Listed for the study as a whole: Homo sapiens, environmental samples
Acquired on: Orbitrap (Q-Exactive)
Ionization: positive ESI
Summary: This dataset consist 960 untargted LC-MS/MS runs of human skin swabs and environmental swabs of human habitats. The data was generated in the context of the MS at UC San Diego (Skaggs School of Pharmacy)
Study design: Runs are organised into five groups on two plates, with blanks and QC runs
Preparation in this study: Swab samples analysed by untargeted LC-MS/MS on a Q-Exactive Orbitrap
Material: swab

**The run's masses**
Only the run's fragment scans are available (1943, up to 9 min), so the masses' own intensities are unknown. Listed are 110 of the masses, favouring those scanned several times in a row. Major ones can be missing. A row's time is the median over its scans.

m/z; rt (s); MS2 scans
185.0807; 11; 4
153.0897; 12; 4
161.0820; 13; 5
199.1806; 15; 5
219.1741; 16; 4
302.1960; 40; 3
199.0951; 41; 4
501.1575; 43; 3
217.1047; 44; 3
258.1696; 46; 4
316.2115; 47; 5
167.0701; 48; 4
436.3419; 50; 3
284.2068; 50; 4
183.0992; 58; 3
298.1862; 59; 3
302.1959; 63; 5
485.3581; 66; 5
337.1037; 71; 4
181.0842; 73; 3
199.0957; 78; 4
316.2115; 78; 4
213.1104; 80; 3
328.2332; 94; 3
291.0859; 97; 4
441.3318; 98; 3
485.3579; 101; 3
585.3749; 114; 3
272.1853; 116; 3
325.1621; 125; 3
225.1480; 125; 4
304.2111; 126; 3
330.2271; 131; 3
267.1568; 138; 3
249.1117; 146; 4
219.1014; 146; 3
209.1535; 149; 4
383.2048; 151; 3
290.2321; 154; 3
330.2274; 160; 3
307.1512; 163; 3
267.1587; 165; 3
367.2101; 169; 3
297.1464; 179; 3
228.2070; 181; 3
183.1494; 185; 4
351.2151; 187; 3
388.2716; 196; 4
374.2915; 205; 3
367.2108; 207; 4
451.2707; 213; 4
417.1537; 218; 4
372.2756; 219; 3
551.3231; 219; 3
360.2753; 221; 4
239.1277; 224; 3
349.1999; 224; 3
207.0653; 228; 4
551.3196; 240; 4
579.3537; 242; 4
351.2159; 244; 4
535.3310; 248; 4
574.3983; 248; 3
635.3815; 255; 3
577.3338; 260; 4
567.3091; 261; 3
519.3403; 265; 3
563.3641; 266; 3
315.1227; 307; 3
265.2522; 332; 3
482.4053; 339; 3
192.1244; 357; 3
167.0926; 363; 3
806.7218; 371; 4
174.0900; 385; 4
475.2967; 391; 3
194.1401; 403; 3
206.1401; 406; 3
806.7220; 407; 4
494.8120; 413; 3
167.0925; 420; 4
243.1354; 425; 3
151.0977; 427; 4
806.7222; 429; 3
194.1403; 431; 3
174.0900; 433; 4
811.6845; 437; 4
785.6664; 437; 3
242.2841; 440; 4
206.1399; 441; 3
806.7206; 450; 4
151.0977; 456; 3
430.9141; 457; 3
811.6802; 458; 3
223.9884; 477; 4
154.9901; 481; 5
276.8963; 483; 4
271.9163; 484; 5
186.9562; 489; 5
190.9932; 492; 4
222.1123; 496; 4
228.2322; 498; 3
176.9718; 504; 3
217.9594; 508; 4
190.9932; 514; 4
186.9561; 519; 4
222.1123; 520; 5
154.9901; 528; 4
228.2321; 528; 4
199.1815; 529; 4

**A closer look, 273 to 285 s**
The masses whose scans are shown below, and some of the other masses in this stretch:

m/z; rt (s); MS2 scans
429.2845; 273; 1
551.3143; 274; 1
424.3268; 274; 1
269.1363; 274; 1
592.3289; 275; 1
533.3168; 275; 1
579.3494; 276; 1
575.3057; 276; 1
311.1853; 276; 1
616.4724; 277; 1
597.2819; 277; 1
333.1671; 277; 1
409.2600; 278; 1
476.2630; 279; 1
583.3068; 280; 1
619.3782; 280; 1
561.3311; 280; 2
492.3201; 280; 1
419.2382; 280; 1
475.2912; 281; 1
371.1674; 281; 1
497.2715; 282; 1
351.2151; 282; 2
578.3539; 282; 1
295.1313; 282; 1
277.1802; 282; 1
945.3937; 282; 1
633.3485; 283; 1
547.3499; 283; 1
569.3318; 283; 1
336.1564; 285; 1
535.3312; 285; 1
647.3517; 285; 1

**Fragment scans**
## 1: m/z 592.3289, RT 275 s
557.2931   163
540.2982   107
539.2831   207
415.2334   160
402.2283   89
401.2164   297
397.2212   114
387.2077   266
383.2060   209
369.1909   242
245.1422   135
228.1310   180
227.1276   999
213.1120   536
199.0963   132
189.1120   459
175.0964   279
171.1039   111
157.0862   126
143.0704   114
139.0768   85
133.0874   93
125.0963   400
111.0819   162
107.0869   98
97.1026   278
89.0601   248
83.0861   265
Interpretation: Tentative composition C28H50NO12+.
Peak assignments:
  83.0861 C6H11+
  89.0601 C4H9O2+
  125.0963 C8H13O+
  143.0704 C7H11O3+
  157.0862 C8H13O3+
  171.1039 C12H13N+•
  175.0964 C8H15O4+
  189.1120 C9H17O4+
  199.0963 C10H15O4+
  213.1120 C11H17O4+
  227.1276 C12H19O4+
  245.1422 C15H19NO2+•
  369.1909 C19H29O7+
  383.2060 C20H31O7+
  397.2212 C21H33O7+
  401.2164 C20H33O8+
  415.2334 C21H35O8+

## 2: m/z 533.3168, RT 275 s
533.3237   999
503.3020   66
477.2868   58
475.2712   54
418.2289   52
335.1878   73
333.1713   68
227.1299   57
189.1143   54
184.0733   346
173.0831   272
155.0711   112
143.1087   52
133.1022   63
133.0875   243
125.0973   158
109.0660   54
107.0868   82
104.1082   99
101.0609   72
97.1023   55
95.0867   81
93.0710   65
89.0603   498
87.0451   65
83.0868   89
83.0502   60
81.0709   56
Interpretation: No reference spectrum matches. No confident formula. By mass alone: 155.0711 C8H11O3+, 89.0603 C4H9O2+. Often a marker: 89.0603 (polyethylene glycol unit); isomers are possible.

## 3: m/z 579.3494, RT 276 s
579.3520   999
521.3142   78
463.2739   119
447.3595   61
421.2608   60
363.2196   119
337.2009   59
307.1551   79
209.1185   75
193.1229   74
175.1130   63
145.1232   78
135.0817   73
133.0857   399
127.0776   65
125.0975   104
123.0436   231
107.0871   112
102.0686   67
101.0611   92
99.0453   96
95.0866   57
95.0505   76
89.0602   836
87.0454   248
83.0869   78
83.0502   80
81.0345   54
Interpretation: Tentative composition C32H51O9+. This scan alone may not settle the call.
Peak assignments:
  81.0345 C5H5O+
  83.0502 C5H7O+
  95.0866 C7H11+
  123.0436 C7H7O2+
  135.0817 C9H11O+
  145.1232 C8H17O2+
  175.1130 C12H15O+
  193.1229 C12H17O2+
  209.1185 C12H17O3+
  307.1551 C17H23O5+
  337.2009 C19H29O5+
  421.2608 C24H37O6+
  521.3142 C29H45O8+
  579.3520 precursor

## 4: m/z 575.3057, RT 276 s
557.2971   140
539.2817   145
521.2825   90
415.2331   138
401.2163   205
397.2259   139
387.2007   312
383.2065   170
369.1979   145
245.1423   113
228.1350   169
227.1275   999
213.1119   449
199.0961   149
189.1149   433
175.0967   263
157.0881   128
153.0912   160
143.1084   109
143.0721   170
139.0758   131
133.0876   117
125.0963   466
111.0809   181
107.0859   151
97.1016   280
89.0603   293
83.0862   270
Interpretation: Tentative composition C28H47O12+.
Peak assignments:
  83.0862 C6H11+
  89.0603 C4H9O2+
  97.1016 C7H13+
  107.0859 C8H11+
  111.0809 C7H11O+
  125.0963 C8H13O+
  139.0758 C8H11O2+
  153.0912 C9H13O2+
  175.0967 C8H15O4+
  199.0961 C10H15O4+
  213.1119 C11H17O4+
  227.1275 C12H19O4+
  383.2065 C20H31O7+
  387.2007 C19H31O8+
  401.2163 C20H33O8+
  415.2331 C21H35O8+
  557.2971 C28H45O11+

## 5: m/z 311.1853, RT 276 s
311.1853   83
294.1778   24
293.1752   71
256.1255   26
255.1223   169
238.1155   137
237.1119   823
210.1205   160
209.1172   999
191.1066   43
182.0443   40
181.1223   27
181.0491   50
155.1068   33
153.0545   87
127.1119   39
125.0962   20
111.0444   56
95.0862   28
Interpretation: C17H27O5+; most likely C17H26O5 as [M+H]+. No structure assigned.
Peak assignments:
  111.0444 C6H7O2+
  153.0545 C8H9O3+
  181.0491 C9H9O4+
  191.1066 C12H15O2+
  209.1172 C12H17O3+
  237.1119 C13H17O4+
  255.1223 C13H19O5+
  293.1752 C17H25O4+
  311.1853 precursor

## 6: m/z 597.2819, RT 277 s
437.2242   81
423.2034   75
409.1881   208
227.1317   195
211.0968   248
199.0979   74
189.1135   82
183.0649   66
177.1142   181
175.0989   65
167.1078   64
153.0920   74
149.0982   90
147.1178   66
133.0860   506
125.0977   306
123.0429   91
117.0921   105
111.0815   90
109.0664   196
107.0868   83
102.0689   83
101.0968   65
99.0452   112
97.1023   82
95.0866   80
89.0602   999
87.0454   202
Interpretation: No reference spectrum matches. No confident formula. By mass alone: 153.0920 C9H13O2+, 147.1178 C11H15+, 133.0860 C6H13O3+, 101.0968 C6H13O+, 89.0602 C4H9O2+. Often a marker: 133.0860 (polyethylene glycol unit), 89.0602 (polyethylene glycol unit); isomers are possible.

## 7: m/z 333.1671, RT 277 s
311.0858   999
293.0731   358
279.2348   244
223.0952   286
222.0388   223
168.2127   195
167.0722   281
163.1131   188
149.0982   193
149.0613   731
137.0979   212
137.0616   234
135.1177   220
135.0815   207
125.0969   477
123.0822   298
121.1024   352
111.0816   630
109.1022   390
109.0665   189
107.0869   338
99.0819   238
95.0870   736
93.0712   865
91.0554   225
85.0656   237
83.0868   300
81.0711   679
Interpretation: Appears at about the same time as scan 5, and together they fit one molecule, C17H26O5, as [M+H]+ there and [M+Na]+ here. Without that clue: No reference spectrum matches. No confident formula. By mass alone: 135.1177 C10H15+, 125.0969 C8H13O+, 85.0656 C5H9O+.

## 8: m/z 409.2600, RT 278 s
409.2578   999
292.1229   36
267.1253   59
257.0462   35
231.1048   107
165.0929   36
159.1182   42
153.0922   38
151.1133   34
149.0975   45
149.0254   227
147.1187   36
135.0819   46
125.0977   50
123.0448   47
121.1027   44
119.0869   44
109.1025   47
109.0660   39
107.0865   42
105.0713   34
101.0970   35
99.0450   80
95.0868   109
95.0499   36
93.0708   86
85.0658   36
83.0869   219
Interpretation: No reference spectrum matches. No confident formula. By mass alone: 123.0448 C7H7O2+, 101.0970 C6H13O+, 99.0450 C5H7O2+, 95.0499 C6H7O+, 93.0708 C7H9+.

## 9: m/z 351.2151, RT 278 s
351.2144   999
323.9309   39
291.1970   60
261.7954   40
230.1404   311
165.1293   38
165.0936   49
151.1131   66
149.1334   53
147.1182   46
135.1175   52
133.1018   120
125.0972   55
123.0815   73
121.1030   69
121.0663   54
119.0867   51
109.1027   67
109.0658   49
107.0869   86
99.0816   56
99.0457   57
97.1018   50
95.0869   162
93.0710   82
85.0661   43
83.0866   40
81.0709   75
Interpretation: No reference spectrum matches. No confident formula. By mass alone: 149.1334 C11H17+, 135.1175 C10H15+, 133.1018 C10H13+, 109.0658 C7H9O+, 97.1018 C7H13+.

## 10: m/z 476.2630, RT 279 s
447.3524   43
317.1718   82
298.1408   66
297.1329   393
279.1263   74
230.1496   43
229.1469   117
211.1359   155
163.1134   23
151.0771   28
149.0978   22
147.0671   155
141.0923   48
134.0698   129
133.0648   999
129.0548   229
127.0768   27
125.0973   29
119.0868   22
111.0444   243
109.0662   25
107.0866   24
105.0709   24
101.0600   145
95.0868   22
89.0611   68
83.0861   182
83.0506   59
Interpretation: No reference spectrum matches. No confident formula. By mass alone: 129.0548 C6H9O3+, 111.0444 C6H7O2+, 101.0600 C5H9O2+, 83.0861 C6H11+.

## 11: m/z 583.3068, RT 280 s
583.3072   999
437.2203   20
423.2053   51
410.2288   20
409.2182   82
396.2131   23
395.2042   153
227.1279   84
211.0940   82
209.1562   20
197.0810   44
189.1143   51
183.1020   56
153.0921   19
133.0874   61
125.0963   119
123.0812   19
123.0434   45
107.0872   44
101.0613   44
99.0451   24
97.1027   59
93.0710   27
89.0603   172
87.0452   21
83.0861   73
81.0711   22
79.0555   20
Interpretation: Tentative composition C28H48NaO11+.
Peak assignments:
  83.0861 C6H11+
  87.0452 C4H7O2+
  89.0603 C4H9O2+
  93.0710 C7H9+
  99.0451 C5H7O2+
  123.0434 C7H7O2+
  123.0812 C8H11O+
  125.0963 C8H13O+
  153.0921 C9H13O2+
  183.1020 C10H15O3+
  197.0810 C10H13O4+
  211.0940 C9H16NaO4+
  227.1279 C12H19O4+
  395.2042 C19H32NaO7+
  583.3072 precursor

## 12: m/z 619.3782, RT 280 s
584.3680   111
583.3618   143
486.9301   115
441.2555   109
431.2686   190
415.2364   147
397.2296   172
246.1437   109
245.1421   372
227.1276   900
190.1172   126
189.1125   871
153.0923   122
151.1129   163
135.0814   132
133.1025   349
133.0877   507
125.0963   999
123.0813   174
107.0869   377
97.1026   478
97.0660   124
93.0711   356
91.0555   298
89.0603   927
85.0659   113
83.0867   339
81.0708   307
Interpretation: Tentative composition C30H55N2O11+. This ion alone may not settle the call.
Peak assignments:
  81.0708 C6H9+
  85.0659 C5H9O+
  89.0603 C4H9O2+
  123.0813 C8H11O+
  125.0963 C8H13O+
  135.0814 C9H11O+
  151.1129 C10H15O+
  153.0923 C9H13O2+
  189.1125 C9H17O4+
  227.1276 C12H19O4+
  245.1421 C15H19NO2+•
  583.3618 C30H51N2O9+
  584.3680 C30H52N2O9+•

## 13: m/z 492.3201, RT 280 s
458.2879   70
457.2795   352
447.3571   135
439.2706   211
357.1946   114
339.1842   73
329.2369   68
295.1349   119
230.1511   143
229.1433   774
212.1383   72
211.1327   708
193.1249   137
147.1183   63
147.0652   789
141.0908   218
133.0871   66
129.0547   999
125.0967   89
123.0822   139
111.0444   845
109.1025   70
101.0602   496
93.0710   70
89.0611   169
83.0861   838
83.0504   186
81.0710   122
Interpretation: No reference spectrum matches. No confident formula. By mass alone: 129.0547 C6H9O3+, 125.0967 C8H13O+, 111.0444 C6H7O2+, 101.0602 C5H9O2+, 83.0861 C6H11+.

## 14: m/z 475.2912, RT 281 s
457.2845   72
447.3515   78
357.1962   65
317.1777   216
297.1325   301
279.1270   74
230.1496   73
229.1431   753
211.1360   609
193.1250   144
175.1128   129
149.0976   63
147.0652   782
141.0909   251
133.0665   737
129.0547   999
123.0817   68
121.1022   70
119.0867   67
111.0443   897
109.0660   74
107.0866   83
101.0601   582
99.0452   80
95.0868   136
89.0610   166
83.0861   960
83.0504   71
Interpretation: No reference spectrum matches. No confident formula. By mass alone: 129.0547 C6H9O3+, 111.0443 C6H7O2+, 101.0601 C5H9O2+, 83.0861 C6H11+.

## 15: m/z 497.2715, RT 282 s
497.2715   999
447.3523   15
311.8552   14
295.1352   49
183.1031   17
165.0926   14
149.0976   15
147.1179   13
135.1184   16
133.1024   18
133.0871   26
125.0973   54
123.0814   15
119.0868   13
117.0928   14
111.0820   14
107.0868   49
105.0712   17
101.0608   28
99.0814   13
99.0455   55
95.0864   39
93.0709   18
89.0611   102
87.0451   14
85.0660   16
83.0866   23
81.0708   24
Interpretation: Ion formula C24H42NaO9+; adduct and structure open. This ion alone may not settle the call.

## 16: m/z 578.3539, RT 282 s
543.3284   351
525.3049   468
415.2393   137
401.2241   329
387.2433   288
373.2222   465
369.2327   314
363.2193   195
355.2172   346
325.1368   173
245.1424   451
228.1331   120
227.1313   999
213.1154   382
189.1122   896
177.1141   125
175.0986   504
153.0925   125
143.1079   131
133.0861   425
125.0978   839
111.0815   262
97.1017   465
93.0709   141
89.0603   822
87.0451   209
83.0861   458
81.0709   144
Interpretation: Ion formula C28H52NO11+; adduct and structure open. Class: Glycerolipids.
Peak assignments:
  81.0709 C6H9+
  83.0861 C6H11+
  87.0451 C4H7O2+
  89.0603 C4H9O2+
  93.0709 C7H9+
  97.1017 C7H13+
  111.0815 C7H11O+
  133.0861 C6H13O3+
  143.1079 C8H15O2+
  189.1122 C9H17O4+
  213.1154 C14H15NO+•
  227.1313 C15H17NO+•
  245.1424 C15H19NO2+•
  373.2222 C19H33O7+
  525.3049 C28H45O9+

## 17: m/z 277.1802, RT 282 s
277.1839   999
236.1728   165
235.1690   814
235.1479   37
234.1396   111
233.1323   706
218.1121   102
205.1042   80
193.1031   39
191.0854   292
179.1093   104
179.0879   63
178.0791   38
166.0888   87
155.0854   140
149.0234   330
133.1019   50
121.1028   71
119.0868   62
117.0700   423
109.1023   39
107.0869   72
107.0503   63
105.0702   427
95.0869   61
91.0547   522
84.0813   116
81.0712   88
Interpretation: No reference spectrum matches. No confident formula. By mass alone: 133.1019 C10H13+, 117.0700 C9H9+, 105.0702 C8H9+, 91.0547 C7H7+, 84.0813 C5H10N+. Often a marker: 91.0547 (benzyl or tropylium); isomers are possible.

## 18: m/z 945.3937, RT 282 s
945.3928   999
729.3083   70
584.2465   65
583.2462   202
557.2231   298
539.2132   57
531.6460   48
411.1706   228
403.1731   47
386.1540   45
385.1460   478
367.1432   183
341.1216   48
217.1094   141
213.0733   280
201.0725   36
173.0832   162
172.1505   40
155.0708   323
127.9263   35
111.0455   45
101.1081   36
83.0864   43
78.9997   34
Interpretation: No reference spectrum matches. No confident formula. By mass alone: 155.0708 C8H11O3+, 101.1081 C5H13N2+, 83.0864 C6H11+.

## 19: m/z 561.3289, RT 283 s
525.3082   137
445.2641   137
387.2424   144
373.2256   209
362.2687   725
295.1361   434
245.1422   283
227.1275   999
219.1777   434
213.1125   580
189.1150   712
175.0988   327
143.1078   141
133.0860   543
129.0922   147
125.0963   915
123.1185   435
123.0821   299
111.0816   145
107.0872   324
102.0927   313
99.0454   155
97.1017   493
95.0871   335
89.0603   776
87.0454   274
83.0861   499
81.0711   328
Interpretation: Tentative composition C28H49O11+.
Peak assignments:
  83.0861 C6H11+
  89.0603 C4H9O2+
  97.1017 C7H13+
  111.0816 C7H11O+
  125.0963 C8H13O+
  129.0922 C7H13O2+
  133.0860 C6H13O3+
  143.1078 C8H15O2+
  213.1125 C11H17O4+
  227.1275 C12H19O4+
  445.2641 C19H41O11+
  525.3082 C28H45O9+

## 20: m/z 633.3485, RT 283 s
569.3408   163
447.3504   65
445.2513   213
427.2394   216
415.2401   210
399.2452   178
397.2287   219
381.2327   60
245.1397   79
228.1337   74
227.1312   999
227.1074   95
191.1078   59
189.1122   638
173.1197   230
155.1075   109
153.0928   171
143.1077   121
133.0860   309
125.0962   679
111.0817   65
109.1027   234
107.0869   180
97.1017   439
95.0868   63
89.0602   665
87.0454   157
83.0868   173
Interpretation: Tentative composition C31H53O13+. This ion alone may not settle the call.

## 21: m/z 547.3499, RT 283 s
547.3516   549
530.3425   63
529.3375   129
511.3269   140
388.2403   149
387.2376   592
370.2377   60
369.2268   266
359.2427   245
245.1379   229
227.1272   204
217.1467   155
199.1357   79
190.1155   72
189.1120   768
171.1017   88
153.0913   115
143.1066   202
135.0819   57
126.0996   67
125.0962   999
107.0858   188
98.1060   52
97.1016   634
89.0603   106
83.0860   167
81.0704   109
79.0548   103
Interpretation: C28H51O10+; most likely C28H50O10 as [M+H]+. No structure assigned.
Peak assignments:
  79.0548 C6H7+
  81.0704 C6H9+
  83.0860 C6H11+
  89.0603 C4H9O2+
  97.1016 C7H13+
  107.0858 C8H11+
  125.0962 C8H13O+
  143.1066 C8H15O2+
  153.0913 C9H13O2+
  171.1017 C9H15O3+
  189.1120 C9H17O4+
  245.1379 C12H21O5+
  359.2427 C19H35O6+
  369.2268 C20H33O6+
  387.2376 C20H35O7+
  511.3269 C28H47O8+
  529.3375 C28H49O9+
  547.3516 precursor

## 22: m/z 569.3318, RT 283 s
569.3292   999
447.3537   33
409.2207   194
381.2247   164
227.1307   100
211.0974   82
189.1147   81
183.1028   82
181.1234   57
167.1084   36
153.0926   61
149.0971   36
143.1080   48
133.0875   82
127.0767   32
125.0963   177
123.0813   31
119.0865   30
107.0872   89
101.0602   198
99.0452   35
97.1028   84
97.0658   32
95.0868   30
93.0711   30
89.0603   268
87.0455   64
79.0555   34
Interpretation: Appears at about the same time as scan 21, and the two masses fit one molecule, C28H50O10, as [M+H]+ there and [M+Na]+ here. That would make the ion C28H50NaO10+.
Peak assignments:
  89.0603 C4H9O2+
  93.0711 C7H9+
  97.0658 C6H9O+
  99.0452 C5H7O2+
  101.0602 C5H9O2+
  119.0865 C9H11+
  123.0813 C8H11O+
  125.0963 C8H13O+
  149.0971 C10H13O+
  181.1234 C11H17O2+
  183.1028 C10H15O3+
  211.0974 C11H15O4+
  381.2247 C19H34NaO6+
  409.2207 C20H34NaO7+
  569.3292 precursor

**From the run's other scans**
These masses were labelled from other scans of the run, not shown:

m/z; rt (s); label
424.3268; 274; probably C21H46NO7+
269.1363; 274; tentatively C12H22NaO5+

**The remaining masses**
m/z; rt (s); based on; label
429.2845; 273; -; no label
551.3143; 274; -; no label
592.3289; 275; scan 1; tentatively C28H50NO12+
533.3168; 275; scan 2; no label
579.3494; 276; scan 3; tentatively C32H51O9+
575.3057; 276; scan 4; tentatively C28H47O12+
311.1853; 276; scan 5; probably C17H26O5 [M+H]+
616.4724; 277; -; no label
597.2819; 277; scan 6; no label
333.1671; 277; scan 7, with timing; probably [M+Na]+ of the molecule that gives 311.1853 (C17H26O5)
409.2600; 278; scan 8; no label
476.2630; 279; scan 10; no label
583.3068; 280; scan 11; tentatively C28H48NaO11+
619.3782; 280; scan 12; tentatively C30H55N2O11+
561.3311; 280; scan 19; tentatively C28H49O11+
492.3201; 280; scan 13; no label
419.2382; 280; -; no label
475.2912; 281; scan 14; no label
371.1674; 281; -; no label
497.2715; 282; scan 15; probably C24H42NaO9+
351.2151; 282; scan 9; no label
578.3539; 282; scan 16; C28H52NO11+
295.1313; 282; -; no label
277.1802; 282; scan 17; no label
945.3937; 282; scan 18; no label
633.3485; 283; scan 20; tentatively C31H53O13+
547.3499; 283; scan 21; probably C28H50O10 [M+H]+
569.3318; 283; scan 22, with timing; probably [M+Na]+ of the molecule that gives 547.3499 (C28H50O10)
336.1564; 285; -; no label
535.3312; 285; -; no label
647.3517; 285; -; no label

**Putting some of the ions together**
- At 276 s, 2 masses probably come from one molecule, C17H26O5: 311.1853 [M+H]+ and 333.1671 [M+Na]+.
- At 283 s, 2 masses probably come from one molecule, C28H50O10: 547.3499 [M+H]+ and 569.3318 [M+Na]+.